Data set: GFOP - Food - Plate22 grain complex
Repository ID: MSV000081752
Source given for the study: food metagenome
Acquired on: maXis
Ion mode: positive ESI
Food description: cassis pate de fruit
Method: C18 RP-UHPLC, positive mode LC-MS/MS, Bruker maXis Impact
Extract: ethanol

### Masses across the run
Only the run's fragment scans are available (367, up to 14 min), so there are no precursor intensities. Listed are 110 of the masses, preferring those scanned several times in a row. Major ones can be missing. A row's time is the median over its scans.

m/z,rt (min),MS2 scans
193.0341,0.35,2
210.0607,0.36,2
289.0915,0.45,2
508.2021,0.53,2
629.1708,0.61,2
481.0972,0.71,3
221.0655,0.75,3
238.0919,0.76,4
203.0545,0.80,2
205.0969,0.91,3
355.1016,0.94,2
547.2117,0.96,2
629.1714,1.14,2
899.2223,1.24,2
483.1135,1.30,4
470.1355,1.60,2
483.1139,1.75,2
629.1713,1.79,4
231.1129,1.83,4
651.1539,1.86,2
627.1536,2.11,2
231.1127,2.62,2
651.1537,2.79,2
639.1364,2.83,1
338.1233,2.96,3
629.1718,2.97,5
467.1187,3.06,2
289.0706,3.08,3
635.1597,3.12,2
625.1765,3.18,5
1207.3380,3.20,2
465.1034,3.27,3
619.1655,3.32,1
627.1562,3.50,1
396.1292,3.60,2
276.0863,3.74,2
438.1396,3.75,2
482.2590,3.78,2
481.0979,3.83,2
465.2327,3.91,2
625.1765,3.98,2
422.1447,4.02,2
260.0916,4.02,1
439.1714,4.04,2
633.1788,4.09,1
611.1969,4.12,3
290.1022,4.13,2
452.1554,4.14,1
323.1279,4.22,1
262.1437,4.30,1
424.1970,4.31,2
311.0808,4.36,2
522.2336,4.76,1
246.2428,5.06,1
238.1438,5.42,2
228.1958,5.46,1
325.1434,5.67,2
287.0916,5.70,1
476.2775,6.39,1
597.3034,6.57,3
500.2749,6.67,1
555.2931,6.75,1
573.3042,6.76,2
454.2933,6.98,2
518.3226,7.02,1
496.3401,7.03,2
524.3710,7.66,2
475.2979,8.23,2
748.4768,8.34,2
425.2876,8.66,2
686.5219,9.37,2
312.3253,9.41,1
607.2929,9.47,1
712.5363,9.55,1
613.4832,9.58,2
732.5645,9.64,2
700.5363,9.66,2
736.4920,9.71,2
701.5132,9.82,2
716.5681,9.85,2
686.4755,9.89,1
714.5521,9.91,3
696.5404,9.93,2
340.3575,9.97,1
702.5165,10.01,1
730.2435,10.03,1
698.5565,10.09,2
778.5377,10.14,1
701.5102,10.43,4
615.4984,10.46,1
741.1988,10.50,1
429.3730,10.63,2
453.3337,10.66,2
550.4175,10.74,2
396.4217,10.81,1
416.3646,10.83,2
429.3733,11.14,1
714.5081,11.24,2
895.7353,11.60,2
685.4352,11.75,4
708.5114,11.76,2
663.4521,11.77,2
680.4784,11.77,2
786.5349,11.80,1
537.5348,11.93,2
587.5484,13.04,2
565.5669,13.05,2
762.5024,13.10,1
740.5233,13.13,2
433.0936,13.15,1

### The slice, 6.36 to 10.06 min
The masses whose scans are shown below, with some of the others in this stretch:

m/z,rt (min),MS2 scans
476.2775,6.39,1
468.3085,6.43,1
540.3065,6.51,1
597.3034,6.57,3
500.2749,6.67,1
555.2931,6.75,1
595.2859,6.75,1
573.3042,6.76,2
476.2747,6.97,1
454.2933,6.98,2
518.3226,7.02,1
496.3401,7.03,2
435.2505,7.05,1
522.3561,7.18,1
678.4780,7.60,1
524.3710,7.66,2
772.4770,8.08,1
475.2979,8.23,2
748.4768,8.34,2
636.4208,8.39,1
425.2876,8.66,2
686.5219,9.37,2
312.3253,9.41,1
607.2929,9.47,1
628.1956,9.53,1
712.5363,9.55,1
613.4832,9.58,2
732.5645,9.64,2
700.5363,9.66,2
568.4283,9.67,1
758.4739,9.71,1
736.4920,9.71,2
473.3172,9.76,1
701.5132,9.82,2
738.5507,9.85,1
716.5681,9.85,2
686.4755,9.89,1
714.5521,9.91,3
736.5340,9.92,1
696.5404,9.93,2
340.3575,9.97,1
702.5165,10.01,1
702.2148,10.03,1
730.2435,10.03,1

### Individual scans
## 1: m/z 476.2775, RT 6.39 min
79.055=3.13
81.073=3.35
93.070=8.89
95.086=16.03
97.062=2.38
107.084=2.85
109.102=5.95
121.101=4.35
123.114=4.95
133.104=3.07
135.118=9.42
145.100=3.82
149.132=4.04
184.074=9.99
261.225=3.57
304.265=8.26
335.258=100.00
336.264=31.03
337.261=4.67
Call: The ion is C23H43NO7P+.
Assigned peaks:
  93.070 C7H9+
  95.086 C7H11+
  121.101 C9H13+
  149.132 C11H17+
  184.074 C5H15NO4P+
  335.258 C21H35O3+

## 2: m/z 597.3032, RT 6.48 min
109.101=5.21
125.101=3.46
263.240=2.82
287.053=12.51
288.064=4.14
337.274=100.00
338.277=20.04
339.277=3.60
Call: Tentatively the lipid LPI 18:2 (C27H49O12P, [M+H]+).
Assigned peaks:
  109.101 C8H13+
  287.053 C8H16O9P+
  337.274 C21H37O3+

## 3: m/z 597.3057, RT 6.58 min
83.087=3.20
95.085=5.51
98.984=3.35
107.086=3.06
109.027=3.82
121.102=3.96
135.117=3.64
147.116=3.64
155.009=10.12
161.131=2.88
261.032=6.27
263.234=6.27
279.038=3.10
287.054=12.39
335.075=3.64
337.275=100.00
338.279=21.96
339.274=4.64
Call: Tentatively the lipid LPI 18:2 (C27H49O12P, [M+H]+).
Assigned peaks:
  95.085 C7H11+
  155.009 C3H8O5P+
  261.032 C13H10O4P+
  287.054 C15H11O6+
  337.275 C21H37O3+

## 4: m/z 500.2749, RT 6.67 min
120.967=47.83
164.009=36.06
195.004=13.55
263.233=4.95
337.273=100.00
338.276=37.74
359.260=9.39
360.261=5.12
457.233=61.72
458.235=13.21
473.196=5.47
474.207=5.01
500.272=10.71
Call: [M+Na]+ of LPE 18:2, C23H44NO7P.
Assigned peaks:
  164.009 C2H8NNaO4P+
  337.273 C21H37O3+
  457.233 C21H39NaO7P+
  500.272 C23H44NNaO7P+ (precursor)

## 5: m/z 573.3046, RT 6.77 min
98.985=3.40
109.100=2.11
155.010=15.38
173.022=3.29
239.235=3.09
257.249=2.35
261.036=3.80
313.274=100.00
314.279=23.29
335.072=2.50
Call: Probably LPI 16:0, C25H49O12P, as [M+H]+.
Assigned peaks:
  155.010 C3H8O5P+
  313.274 C19H37O3+

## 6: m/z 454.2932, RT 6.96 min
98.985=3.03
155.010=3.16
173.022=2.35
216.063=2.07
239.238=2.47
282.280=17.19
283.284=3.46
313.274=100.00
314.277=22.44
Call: [M+H]+ of LPE 16:0, C21H44NO7P (rule-based lipid annotation).
Assigned peaks:
  282.280 C18H36NO+
  313.274 C19H37O3+

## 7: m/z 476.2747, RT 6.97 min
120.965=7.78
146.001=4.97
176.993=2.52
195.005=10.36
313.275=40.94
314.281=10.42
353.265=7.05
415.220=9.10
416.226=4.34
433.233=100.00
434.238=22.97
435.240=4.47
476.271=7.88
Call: Comes out with scan 6, and the two masses fit one molecule, C21H44NO7P, as [M+H]+ there and [M+Na]+ here. [M+Na]+ of LPE 16:0, C21H44NO7P; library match, given at the level the spectrum supports.
Assigned peaks:
  146.001 C4H5NO3P+
  176.993 C3H7NaO5P+
  313.275 C19H37O3+
  353.265 C19H38NaO4+
  415.220 C19H37NaO6P+
  433.233 C19H39NaO7P+
  476.271 C21H44NNaO7P+ (precursor)

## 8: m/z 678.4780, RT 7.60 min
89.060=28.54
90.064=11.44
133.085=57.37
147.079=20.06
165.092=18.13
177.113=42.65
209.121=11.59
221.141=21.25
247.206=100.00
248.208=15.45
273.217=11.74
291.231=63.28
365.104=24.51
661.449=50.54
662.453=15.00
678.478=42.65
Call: Best ion formula, uncertain: C35H68NO11+.
Assigned peaks:
  89.060 C4H9O2+
  133.085 C6H13O3+
  177.113 C8H17O4+
  221.141 C13H19NO2+•
  247.206 C17H27O+
  291.231 C19H31O2+
  661.449 C35H65O11+
  678.478 C35H68NO11+ (precursor)

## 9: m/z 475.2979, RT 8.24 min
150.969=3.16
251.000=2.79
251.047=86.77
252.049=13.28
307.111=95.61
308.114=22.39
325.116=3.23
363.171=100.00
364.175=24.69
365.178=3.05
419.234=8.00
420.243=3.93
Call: C28H44O4P+; most likely C28H43O4P as [M+H]+. No structure assigned.
Assigned peaks:
  251.047 C12H12O4P+
  363.171 C20H28O4P+
  419.234 C24H36O4P+

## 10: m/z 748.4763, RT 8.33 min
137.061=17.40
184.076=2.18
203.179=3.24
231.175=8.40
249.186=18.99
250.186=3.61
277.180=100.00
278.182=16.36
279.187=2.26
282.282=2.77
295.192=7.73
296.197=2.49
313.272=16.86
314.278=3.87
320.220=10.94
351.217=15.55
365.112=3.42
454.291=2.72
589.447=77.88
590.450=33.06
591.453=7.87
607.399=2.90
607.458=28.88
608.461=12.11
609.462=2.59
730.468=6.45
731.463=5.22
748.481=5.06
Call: Best ion formula, uncertain: C38H71NO11P+.
Assigned peaks:
  137.061 C8H9O2+
  231.175 C16H23O+
  249.186 C16H25O2+
  277.180 C17H25O3+
  313.272 C19H37O3+
  320.220 C19H30NO3+
  351.217 C20H31O5+
  589.447 C36H61O6+
  607.458 C36H63O7+
  730.468 C38H69NO10P+
  748.481 C38H71NO11P+ (precursor)

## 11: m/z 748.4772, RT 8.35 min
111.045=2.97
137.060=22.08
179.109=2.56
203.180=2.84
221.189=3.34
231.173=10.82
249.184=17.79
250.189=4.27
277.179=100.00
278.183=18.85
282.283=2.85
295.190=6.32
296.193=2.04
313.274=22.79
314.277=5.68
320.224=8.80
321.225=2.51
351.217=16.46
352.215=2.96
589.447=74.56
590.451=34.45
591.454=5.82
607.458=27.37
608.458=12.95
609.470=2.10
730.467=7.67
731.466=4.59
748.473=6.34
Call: Best ion formula, uncertain: C38H71NO11P+.
Assigned peaks:
  137.060 C8H9O2+
  231.173 C16H23O+
  249.184 C16H25O2+
  277.179 C17H25O3+
  295.190 C17H27O4+
  313.274 C19H37O3+
  351.217 C20H31O5+
  589.447 C36H61O6+
  607.458 C36H63O7+
  608.458 C36H65O5P+•
  730.467 C38H69NO10P+
  748.473 C38H71NO11P+ (precursor)

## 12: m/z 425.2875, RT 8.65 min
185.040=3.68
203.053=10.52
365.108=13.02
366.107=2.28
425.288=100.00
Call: Best ion formula, uncertain: C22H42NaO6+. Another ion of the same compound would help confirm this.

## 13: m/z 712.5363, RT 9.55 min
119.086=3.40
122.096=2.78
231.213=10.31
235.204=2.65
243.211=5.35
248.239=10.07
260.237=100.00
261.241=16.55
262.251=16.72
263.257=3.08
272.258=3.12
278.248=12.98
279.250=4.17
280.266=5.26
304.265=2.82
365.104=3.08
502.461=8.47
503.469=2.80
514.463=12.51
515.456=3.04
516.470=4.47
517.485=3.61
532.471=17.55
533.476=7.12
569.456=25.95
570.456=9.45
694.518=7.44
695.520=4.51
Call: Tentatively the lipid HexCer 34:3;O3 (C40H73NO9, [M+H]+).
Assigned peaks:
  243.211 C18H27+
  260.237 C18H30N+
  278.248 C18H32NO+
  502.461 C33H60NO2+
  514.463 C34H60NO2+
  532.471 C34H62NO3+
  569.456 C37H61O4+

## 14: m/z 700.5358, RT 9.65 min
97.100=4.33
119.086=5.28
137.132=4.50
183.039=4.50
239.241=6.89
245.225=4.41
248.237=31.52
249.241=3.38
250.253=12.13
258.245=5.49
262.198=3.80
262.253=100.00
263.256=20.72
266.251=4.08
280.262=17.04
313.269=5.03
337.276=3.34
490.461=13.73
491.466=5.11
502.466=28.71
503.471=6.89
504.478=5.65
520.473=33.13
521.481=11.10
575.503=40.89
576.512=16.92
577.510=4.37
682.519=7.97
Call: Probably HexCer 33:2;O3, C39H73NO9, as [M+H]+.
Assigned peaks:
  97.100 C7H13+
  119.086 C9H11+
  137.132 C10H17+
  248.237 C17H30N+
  250.253 C17H32N+
  262.253 C18H32N+
  490.461 C32H60NO2+
  504.478 C33H62NO2+
  520.473 C33H62NO3+
  575.503 C37H67O4+
  576.512 C37H68O4+•

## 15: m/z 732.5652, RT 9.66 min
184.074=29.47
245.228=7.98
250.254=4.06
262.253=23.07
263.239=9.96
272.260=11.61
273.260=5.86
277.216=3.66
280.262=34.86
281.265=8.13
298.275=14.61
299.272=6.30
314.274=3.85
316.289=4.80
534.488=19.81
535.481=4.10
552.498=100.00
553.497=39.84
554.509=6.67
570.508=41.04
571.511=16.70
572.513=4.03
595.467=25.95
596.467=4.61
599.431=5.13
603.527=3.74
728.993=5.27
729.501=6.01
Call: C40H78NO10+; most likely C40H77NO10 as [M+H]+. No structure assigned. Class: Sphingolipids.
Assigned peaks:
  262.253 C18H32N+
  298.275 C18H36NO2+
  299.272 C22H35+
  534.488 C34H64NO3+
  552.498 C34H66NO4+
  553.497 C38H65O2+
  570.508 C34H68NO5+

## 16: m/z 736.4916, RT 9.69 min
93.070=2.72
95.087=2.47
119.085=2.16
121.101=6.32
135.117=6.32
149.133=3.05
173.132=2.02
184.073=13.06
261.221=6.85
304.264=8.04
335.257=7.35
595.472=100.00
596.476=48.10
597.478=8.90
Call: The ion is C41H71NO8P+.
Assigned peaks:
  121.101 C9H13+
  135.117 C10H15+
  184.073 C5H15NO4P+
  261.221 C18H29O+
  304.264 C20H34NO+
  335.257 C21H35O3+
  595.472 C39H63O4+

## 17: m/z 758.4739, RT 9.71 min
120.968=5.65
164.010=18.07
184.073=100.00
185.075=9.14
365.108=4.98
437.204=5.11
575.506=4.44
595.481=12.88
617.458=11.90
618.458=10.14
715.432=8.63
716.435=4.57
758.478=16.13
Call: Best ion formula, uncertain: C41H70NNaO8P+. Class: Glycerophospholipids.
Assigned peaks:
  120.968 C2H2O4P+
  617.458 C37H64NO4P+•
  715.432 C39H65NaO8P+
  758.478 C41H70NNaO8P+ (precursor)

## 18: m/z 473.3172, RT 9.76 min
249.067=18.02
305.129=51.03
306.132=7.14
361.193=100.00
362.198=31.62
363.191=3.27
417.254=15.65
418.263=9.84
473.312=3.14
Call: C29H46O3P+; most likely C29H45O3P as [M+H]+. No structure assigned.
Assigned peaks:
  249.067 C13H14O3P+
  305.129 C17H22O3P+
  361.193 C21H30O3P+
  417.254 C25H38O3P+
  473.312 C29H46O3P+ (precursor)
Structure candidates for C29H45O3P [M+H]+, most likely first:
  CC(C)(C)c1ccc(OP(C)(=O)Oc2ccc(C(C)(C)C)cc2C(C)(C)C)c(C(C)(C)C)c1 0.25
  bis(2,4-ditert-butylphenyl) methyl phosphite, COP(Oc1ccc(C(C)(C)C)cc1C(C)(C)C)Oc1ccc(C(C)(C)C)cc1C(C)(C)C 0.14
  Cc1cc(C(C)(C)C)c(OP(O)Oc2ccc(C(C)(C)C)cc2C(C)(C)C)c(C(C)(C)C)c1 0.11
  something else 0.50

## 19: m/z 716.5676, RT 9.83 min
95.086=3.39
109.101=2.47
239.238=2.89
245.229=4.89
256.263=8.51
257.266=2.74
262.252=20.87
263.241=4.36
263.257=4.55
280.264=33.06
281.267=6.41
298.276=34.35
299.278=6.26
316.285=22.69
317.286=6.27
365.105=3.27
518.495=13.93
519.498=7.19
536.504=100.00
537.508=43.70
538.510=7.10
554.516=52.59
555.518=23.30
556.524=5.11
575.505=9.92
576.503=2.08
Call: C40H78NO9+; most likely C40H77NO9 as [M+H]+. No structure assigned. Class: Fatty Acyls.
Assigned peaks:
  256.263 C16H34NO+
  262.252 C18H32N+
  280.264 C18H34NO+
  316.285 C18H38NO3+
  518.495 C34H64NO2+
  536.504 C34H66NO3+
  554.516 C34H68NO4+
  575.505 C37H67O4+

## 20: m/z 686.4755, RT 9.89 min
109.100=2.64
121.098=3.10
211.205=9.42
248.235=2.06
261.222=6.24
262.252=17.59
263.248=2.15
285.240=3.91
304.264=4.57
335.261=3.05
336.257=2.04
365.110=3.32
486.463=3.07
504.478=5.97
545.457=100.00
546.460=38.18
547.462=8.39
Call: Fragments are those of a phosphatidylethanolamine. Mass fits PE 32:3, C37H68NO8P, as [M+H]+. Sum composition; the individual chains are not resolved.
Assigned peaks:
  211.205 C14H27O+
  261.222 C18H29O+
  262.252 C18H32N+
  304.264 C20H34NO+
  504.478 C33H62NO2+
  545.457 C35H61O4+

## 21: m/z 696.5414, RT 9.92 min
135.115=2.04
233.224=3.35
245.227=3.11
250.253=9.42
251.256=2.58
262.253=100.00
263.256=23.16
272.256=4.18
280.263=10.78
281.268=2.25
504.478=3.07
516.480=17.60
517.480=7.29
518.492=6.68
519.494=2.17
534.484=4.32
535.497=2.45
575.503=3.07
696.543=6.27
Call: C40H74NO8+; most likely C40H73NO8 as [M+H]+. No structure assigned.
Assigned peaks:
  250.253 C17H32N+
  262.253 C18H32N+
  280.263 C18H34NO+
  516.480 C34H62NO2+
  518.492 C34H64NO2+
  696.543 C40H74NO8+ (precursor)

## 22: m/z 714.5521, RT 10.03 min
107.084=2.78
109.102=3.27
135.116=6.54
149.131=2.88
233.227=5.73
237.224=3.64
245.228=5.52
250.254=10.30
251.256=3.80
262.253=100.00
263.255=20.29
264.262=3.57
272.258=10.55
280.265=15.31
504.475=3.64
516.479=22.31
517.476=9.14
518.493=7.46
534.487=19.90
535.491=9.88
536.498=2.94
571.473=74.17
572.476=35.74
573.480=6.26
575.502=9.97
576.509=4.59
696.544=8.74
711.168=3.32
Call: Tentatively the lipid HexCer 34:2;O3 (C40H75NO9, [M+H]+).
Assigned peaks:
  135.116 C10H15+
  233.227 C17H29+
  262.253 C18H32N+
  272.258 C16H34NO2+
  280.265 C18H34NO+
  516.479 C34H62NO2+
  517.476 C38H61+
  518.493 C34H64NO2+
  534.487 C34H64NO3+
  571.473 C37H63O4+
  575.502 C37H67O4+
  696.544 C40H74NO8+

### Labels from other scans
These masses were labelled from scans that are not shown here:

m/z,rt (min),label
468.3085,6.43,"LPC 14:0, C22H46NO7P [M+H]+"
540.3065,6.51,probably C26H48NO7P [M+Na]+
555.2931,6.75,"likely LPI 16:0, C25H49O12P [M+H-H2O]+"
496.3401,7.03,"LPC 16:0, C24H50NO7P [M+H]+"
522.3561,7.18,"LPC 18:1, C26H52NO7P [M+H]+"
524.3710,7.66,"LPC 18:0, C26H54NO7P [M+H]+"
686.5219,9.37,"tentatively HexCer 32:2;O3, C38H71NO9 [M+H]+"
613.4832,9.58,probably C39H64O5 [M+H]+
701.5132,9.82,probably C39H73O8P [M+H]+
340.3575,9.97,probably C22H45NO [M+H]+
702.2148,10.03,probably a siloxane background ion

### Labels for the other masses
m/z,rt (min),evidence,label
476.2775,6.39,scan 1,C23H43NO7P+
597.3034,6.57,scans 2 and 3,"tentatively LPI 18:2, C27H49O12P [M+H]+"
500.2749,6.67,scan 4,"LPE 18:2, C23H44NO7P [M+Na]+"
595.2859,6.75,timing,probably [M+Na]+ of the molecule that gives 573.3042 (likely LPI 16:0)
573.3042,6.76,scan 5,"likely LPI 16:0, C25H49O12P [M+H]+"
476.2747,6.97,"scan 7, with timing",probably [M+Na]+ of the molecule that gives 454.2933 (LPE 16:0)
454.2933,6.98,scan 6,"LPE 16:0, C21H44NO7P [M+H]+"
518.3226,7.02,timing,probably [M+Na]+ of the molecule that gives 496.3401 (LPC 16:0)
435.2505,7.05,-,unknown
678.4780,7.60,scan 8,tentatively C35H68NO11+
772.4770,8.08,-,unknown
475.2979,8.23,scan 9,probably C28H43O4P [M+H]+
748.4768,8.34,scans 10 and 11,tentatively C38H71NO11P+
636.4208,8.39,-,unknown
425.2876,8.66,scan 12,tentatively C22H42NaO6+
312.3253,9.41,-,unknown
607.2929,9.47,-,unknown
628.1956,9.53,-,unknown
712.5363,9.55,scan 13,"tentatively HexCer 34:3;O3, C40H73NO9 [M+H]+"
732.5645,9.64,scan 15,probably C40H77NO10 [M+H]+
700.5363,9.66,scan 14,"likely HexCer 33:2;O3, C39H73NO9 [M+H]+"
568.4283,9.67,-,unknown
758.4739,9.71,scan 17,tentatively C41H70NNaO8P+
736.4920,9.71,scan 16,C41H71NO8P+
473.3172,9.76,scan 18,probably C29H45O3P [M+H]+
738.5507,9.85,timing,probably [M+Na]+ of the molecule that gives 716.5681 (C40H77NO9)
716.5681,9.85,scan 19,probably C40H77NO9 [M+H]+
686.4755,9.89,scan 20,"PE 32:3, C37H68NO8P [M+H]+"
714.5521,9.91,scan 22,"tentatively HexCer 34:2;O3, C40H75NO9 [M+H]+"
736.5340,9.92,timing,probably [M+Na]+ of the molecule that gives 714.5521 (tentatively HexCer 34:2;O3)
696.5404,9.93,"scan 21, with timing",probably [M+H-H2O]+ of the molecule that gives 714.5521 (tentatively HexCer 34:2;O3)
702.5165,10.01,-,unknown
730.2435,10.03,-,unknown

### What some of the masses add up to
- At 6.76 min, 2 masses probably come from one molecule, likely LPI 16:0 (C25H49O12P): 573.3042 [M+H]+ and 595.2859 [M+Na]+.
- At 6.98 min, 2 masses probably come from one molecule, LPE 16:0 (C21H44NO7P): 454.2933 [M+H]+ and 476.2747 [M+Na]+.
- At 7.03 min, 2 masses probably come from one molecule, LPC 16:0 (C24H50NO7P): 496.3401 [M+H]+ and 518.3226 [M+Na]+.
- At 9.85 min, 2 masses probably come from one molecule, C40H77NO9: 716.5681 [M+H]+ and 738.5507 [M+Na]+.
- At 9.91 min, 3 masses probably come from one molecule, tentatively HexCer 34:2;O3 (C40H75NO9): 714.5521 [M+H]+, 736.5340 [M+Na]+ and 696.5404 [M+H-H2O]+.